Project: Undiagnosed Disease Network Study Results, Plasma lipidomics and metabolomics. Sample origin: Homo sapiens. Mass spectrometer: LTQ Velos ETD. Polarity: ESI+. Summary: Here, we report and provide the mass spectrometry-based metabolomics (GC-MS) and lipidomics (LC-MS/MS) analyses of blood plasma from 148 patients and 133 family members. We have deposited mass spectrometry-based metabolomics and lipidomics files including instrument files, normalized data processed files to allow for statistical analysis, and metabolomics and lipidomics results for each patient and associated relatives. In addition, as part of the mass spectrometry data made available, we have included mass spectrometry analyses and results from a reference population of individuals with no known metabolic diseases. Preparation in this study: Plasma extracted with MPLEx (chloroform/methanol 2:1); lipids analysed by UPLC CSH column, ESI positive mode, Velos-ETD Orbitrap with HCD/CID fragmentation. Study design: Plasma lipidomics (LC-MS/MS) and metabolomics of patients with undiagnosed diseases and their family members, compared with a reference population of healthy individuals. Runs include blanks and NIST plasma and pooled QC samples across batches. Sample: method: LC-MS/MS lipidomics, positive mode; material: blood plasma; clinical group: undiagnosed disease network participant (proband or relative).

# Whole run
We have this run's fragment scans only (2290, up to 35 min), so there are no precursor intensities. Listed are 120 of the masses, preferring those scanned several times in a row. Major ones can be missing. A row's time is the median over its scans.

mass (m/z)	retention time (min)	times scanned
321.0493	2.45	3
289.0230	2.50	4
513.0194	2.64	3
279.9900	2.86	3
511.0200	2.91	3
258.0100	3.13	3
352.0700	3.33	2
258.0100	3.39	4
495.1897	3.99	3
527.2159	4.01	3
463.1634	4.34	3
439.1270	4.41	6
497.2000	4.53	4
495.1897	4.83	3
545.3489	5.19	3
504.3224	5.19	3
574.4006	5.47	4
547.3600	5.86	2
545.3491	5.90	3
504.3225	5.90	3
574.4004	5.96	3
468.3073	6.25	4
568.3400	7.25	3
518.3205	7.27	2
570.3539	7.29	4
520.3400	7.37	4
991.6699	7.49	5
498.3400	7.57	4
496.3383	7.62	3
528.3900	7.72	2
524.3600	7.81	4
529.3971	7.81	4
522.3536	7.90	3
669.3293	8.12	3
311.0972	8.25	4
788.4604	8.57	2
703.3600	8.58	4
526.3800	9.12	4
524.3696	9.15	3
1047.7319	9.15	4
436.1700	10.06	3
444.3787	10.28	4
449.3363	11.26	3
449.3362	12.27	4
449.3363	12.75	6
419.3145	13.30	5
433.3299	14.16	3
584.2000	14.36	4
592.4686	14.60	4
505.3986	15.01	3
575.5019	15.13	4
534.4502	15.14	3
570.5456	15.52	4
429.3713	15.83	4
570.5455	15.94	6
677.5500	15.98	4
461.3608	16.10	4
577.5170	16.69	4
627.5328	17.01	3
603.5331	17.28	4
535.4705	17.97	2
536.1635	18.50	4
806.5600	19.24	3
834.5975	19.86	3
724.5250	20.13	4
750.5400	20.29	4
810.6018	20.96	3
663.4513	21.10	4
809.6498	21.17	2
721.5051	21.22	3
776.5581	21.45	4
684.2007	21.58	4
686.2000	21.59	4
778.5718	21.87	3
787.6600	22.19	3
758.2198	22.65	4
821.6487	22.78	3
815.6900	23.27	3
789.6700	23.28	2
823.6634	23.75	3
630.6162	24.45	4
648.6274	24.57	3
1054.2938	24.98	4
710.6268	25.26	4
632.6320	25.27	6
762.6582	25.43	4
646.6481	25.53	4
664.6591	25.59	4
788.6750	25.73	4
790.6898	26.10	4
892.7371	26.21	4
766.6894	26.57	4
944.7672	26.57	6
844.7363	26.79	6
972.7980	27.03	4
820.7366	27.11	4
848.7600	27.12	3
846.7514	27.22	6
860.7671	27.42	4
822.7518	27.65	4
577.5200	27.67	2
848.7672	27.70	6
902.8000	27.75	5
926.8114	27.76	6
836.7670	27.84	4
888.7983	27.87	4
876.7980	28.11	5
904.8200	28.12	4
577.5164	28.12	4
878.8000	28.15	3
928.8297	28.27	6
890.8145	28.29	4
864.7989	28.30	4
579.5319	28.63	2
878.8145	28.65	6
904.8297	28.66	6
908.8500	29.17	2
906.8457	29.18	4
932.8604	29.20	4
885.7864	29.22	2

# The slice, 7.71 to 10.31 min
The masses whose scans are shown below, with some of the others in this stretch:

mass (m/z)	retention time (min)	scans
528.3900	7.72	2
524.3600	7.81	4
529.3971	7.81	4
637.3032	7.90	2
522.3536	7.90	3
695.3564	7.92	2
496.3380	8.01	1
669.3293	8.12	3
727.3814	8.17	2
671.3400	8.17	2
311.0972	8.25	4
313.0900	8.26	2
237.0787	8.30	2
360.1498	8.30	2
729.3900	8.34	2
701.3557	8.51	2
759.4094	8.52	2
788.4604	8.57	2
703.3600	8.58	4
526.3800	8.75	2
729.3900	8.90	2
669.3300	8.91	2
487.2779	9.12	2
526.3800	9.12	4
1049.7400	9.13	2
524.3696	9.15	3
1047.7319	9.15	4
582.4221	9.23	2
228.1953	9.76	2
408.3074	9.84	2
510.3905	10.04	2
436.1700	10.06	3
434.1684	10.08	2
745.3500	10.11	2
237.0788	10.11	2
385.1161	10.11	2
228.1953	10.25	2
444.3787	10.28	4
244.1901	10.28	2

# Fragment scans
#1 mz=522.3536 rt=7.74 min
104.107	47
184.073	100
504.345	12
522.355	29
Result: Level 3: LPC 18:1 | C26H52NO7P | [M+H]+. The chain is known only by its carbons and double bonds.
Annotated peaks:
- 104.107 = C5H14NO+
- 184.073 = C5H15NO4P+
- 504.345 = C26H51NO6P+ (H2O lost)
- 522.355 = C26H53NO7P+ precursor

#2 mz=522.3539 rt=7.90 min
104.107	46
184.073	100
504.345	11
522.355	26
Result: Lipid: LPC 18:1 (C26H52NO7P, [M+H]+). Double-bond position and branching are not determined.
Annotated peaks:
- 104.107 = C5H14NO+
- 184.073 = C5H15NO4P+
- 504.345 = C26H51NO6P+ (H2O lost)
- 522.355 = C26H53NO7P+ precursor

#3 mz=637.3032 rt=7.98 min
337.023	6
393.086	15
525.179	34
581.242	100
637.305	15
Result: Best ion formula, uncertain: C33H51O8P2+. Another ion of the same compound would help confirm this. Confidence 0.75.
Annotated peaks:
- 337.023 = C11H15O8P2+
- 393.086 = C15H23O8P2+
- 525.179 = C25H35O8P2+ (C8H16 lost)
- 581.242 = C29H43O8P2+ (C4H8 lost)
- 637.305 = C33H51O8P2+ precursor

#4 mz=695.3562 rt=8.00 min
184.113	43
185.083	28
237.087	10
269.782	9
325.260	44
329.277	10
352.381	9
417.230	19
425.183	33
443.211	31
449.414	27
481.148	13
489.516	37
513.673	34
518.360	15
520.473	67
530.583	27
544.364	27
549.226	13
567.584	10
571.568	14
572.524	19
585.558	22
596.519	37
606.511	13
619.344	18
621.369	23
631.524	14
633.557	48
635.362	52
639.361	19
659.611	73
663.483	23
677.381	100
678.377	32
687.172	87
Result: Best ion formula, uncertain: C35H57N2O8P2+. Another ion of the same compound would help confirm this.

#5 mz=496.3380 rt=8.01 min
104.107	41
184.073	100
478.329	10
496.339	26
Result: LPC 16:0, C24H50NO7P, [M+H]+; lysophosphatidylcholine by its class-specific fragments. Branching and the place of the chain on the backbone are not determined.
Annotated peaks:
- 104.107 = C5H14NO+
- 184.073 = C5H15NO4P+
- 478.329 = C24H49NO6P+ (H2O lost)
- 496.339 = C24H51NO7P+ precursor

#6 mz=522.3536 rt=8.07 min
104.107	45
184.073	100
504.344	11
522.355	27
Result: Level 3: LPC 18:1 | C26H52NO7P | [M+H]+. Double-bond position and branching are not determined.
Annotated peaks:
- 104.107 = C5H14NO+
- 184.073 = C5H15NO4P+
- 504.344 = C26H51NO6P+ (H2O lost)
- 522.355 = C26H53NO7P+ precursor

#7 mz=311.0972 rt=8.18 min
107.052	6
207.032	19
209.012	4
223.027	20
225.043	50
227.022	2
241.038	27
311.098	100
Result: Reads as siloxane background ion. Confidence 0.95.

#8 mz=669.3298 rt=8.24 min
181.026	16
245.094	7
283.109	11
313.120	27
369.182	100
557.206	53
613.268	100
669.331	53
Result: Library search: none. Ranked ion formulas (unconfirmed): C34H55O9P2+, score 0.21. Precursor loses C4H8 to 613.268.

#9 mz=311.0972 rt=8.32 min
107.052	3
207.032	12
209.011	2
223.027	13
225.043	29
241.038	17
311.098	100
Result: Reads as siloxane background ion. Confidence 0.95.

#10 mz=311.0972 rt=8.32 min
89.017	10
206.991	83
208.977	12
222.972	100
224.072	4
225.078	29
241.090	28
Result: Reads as siloxane background ion. A better scan would help confirm this. Confidence 0.93.

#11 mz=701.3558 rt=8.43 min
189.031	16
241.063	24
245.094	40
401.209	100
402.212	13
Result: Best ion formula, uncertain: C35H59O10P2+. Confidence 0.75.
Annotated peaks:
- 189.031 = C7H10O4P+
- 241.063 = C11H14O4P+
- 245.094 = C11H18O4P+
- 401.209 = C20H34O6P+

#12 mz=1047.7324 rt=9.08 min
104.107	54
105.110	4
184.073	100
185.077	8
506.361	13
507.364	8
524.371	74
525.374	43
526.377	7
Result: Ion formula C52H109N2O14P2+; adduct and structure open. Confidence 0.99. Class: Glycerophospholipids.
Annotated peaks:
- 104.107 = C5H14NO+
- 184.073 = C5H15NO4P+

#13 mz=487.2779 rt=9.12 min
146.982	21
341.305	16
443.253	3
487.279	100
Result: Likely formula C23H45O7P ([M+Na]+, ion C23H45NaO7P+). Confidence 0.90. Class: Glycerophospholipids.
Chance of each structure for C23H45O7P [M+Na]+:
- CCCCCCCCCCCCCCCCCC(=O)OCC(O)COP1(=O)OCCO1 (in silico): 0.19
- something else: 0.81
Annotated peaks:
- 146.982 = C2H5NaO4P+
- 341.305 = C21H41O3+ (C2H4NaO4P lost)
- 443.253 = C21H41NaO6P+ (C2H4O lost)
- 487.279 = C23H45NaO7P+ precursor

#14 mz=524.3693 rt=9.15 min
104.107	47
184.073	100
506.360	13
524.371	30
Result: [M+H]+ of LPC 18:0, C26H54NO7P (rule-based lipid annotation). The spectrum gives chain length, not branching or attachment site.
Annotated peaks:
- 104.107 = C5H14NO+
- 184.073 = C5H15NO4P+
- 506.360 = C26H53NO6P+ (H2O lost)
- 524.371 = C26H55NO7P+ precursor

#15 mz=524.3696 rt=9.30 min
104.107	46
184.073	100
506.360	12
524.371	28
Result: Level 3: LPC 18:0 | C26H54NO7P | [M+H]+.
Annotated peaks:
- 104.107 = C5H14NO+
- 184.073 = C5H15NO4P+
- 506.360 = C26H53NO6P+ (H2O lost)
- 524.371 = C26H55NO7P+ precursor

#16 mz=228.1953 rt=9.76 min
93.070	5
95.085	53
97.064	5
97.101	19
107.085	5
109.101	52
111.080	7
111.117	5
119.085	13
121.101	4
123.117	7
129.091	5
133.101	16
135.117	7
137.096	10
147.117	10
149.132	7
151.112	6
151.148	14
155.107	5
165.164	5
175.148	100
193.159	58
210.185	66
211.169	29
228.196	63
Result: Ion formula C13H26NO2+; adduct and structure open. Confidence 1.00. Class: Fatty Acyls.
Annotated peaks:
- 93.070 = C7H9+
- 95.085 = C7H11+ (C6H15NO2 lost)
- 97.064 = C6H9O+ (C7H17NO lost)
- 97.101 = C7H13+ (C6H13NO2 lost)
- 107.085 = C8H11+
- 109.101 = C8H13+ (C5H13NO2 lost)
- 111.080 = C7H11O+ (C6H15NO lost)
- 111.117 = C8H15+ (C5H11NO2 lost)
- 119.085 = C9H11+
- 121.101 = C9H13+
- 123.117 = C9H15+ (C4H11NO2 lost)
- 129.091 = C7H13O2+ (C6H13N lost)
- 133.101 = C10H13+
- 135.117 = C10H15+
- 147.117 = C11H15+
- 149.132 = C11H17+
- 151.112 = C10H15O+
- 151.148 = C11H19+ (C2H7NO2 lost)
- 155.107 = C9H15O2+ (C4H11N lost)
- 165.164 = C12H21+ (CH5NO2 lost)
- 175.148 = C13H19+ (2 H2O + NH3 lost)
- 193.159 = C13H21O+ (H2O + NH3 lost)
- 210.185 = C13H24NO+ (H2O lost)
- 211.169 = C13H23O2+ (NH3 lost)
- 228.196 = C13H26NO2+ precursor

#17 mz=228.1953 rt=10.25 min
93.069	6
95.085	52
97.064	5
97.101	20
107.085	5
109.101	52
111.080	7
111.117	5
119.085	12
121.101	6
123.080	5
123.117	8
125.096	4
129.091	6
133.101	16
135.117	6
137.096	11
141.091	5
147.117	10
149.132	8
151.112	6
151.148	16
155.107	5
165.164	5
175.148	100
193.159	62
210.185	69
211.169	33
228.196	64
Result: Ion formula C13H26NO2+; adduct and structure open. Confidence 1.00. Class: Fatty Acyls.
Annotated peaks:
- 93.069 = C7H9+
- 95.085 = C7H11+ (C6H15NO2 lost)
- 97.064 = C6H9O+ (C7H17NO lost)
- 97.101 = C7H13+ (C6H13NO2 lost)
- 107.085 = C8H11+
- 109.101 = C8H13+ (C5H13NO2 lost)
- 111.080 = C7H11O+ (C6H15NO lost)
- 111.117 = C8H15+ (C5H11NO2 lost)
- 119.085 = C9H11+
- 121.101 = C9H13+
- 123.080 = C8H11O+
- 123.117 = C9H15+ (C4H11NO2 lost)
- 125.096 = C8H13O+ (C5H13NO lost)
- 129.091 = C7H13O2+ (C6H13N lost)
- 133.101 = C10H13+
- 135.117 = C10H15+
- 141.091 = C8H13O2+ (C5H13N lost)
- 147.117 = C11H15+
- 149.132 = C11H17+
- 151.112 = C10H15O+
- 151.148 = C11H19+ (C2H7NO2 lost)
- 155.107 = C9H15O2+ (C4H11N lost)
- 165.164 = C12H21+ (CH5NO2 lost)
- 175.148 = C13H19+ (2 H2O + NH3 lost)
- 193.159 = C13H21O+ (H2O + NH3 lost)
- 210.185 = C13H24NO+ (H2O lost)
- 211.169 = C13H23O2+ (NH3 lost)
- 228.196 = C13H26NO2+ precursor

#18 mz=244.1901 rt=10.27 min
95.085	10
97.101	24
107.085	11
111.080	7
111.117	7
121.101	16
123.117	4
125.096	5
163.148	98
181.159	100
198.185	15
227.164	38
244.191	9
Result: Ion formula C13H26NO3+; adduct and structure open. Confidence 1.00.
Annotated peaks:
- 95.085 = C7H11+ (C6H15NO3 lost)
- 97.101 = C7H13+ (C6H13NO3 lost)
- 107.085 = C8H11+
- 111.080 = C7H11O+ (C6H15NO2 lost)
- 111.117 = C8H15+ (C5H11NO3 lost)
- 121.101 = C9H13+
- 123.117 = C9H15+ (C4H11NO3 lost)
- 125.096 = C8H13O+ (C5H13NO2 lost)
- 163.148 = C12H19+
- 181.159 = C12H21O+ (CH5NO2 lost)
- 198.185 = C12H24NO+ (CH2O2 lost)
- 227.164 = C13H23O3+ (NH3 lost)
- 244.191 = C13H26NO3+ precursor

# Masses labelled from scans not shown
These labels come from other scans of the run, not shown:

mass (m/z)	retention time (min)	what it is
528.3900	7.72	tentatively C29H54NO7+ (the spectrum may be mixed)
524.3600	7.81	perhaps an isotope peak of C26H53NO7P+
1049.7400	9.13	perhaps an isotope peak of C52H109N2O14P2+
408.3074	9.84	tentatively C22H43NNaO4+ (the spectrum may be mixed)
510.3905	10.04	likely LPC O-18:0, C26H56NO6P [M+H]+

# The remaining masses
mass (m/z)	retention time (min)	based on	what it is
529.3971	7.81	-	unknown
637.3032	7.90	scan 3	tentatively C33H51O8P2+
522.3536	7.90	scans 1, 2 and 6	LPC 18:1, C26H52NO7P [M+H]+
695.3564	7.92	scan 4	tentatively C35H57N2O8P2+
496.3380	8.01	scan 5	LPC 16:0, C24H50NO7P [M+H]+
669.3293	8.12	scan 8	unknown
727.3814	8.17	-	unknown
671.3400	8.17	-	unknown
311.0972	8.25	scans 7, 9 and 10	probably a siloxane background ion
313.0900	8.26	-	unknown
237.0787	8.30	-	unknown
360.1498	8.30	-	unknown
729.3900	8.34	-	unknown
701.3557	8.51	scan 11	tentatively C35H59O10P2+
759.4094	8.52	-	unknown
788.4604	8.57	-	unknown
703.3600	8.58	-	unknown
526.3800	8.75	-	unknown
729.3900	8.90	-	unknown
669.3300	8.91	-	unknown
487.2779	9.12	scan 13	probably C23H45O7P [M+Na]+
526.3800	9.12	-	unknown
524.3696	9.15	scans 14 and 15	LPC 18:0, C26H54NO7P [M+H]+
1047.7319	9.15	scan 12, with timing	probably [2M+H]+ of the molecule that gives 524.3696 (LPC 18:0)
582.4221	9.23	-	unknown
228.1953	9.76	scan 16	C13H26NO2+
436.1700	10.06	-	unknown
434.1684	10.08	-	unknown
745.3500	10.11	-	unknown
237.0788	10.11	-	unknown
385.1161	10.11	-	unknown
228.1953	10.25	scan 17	C13H26NO2+
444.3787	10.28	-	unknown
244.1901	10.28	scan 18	C13H26NO3+

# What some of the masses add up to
- At 9.15 min, 2 masses probably come from one molecule, LPC 18:0 (C26H54NO7P): 524.3696 [M+H]+ and 1047.7319 [2M+H]+.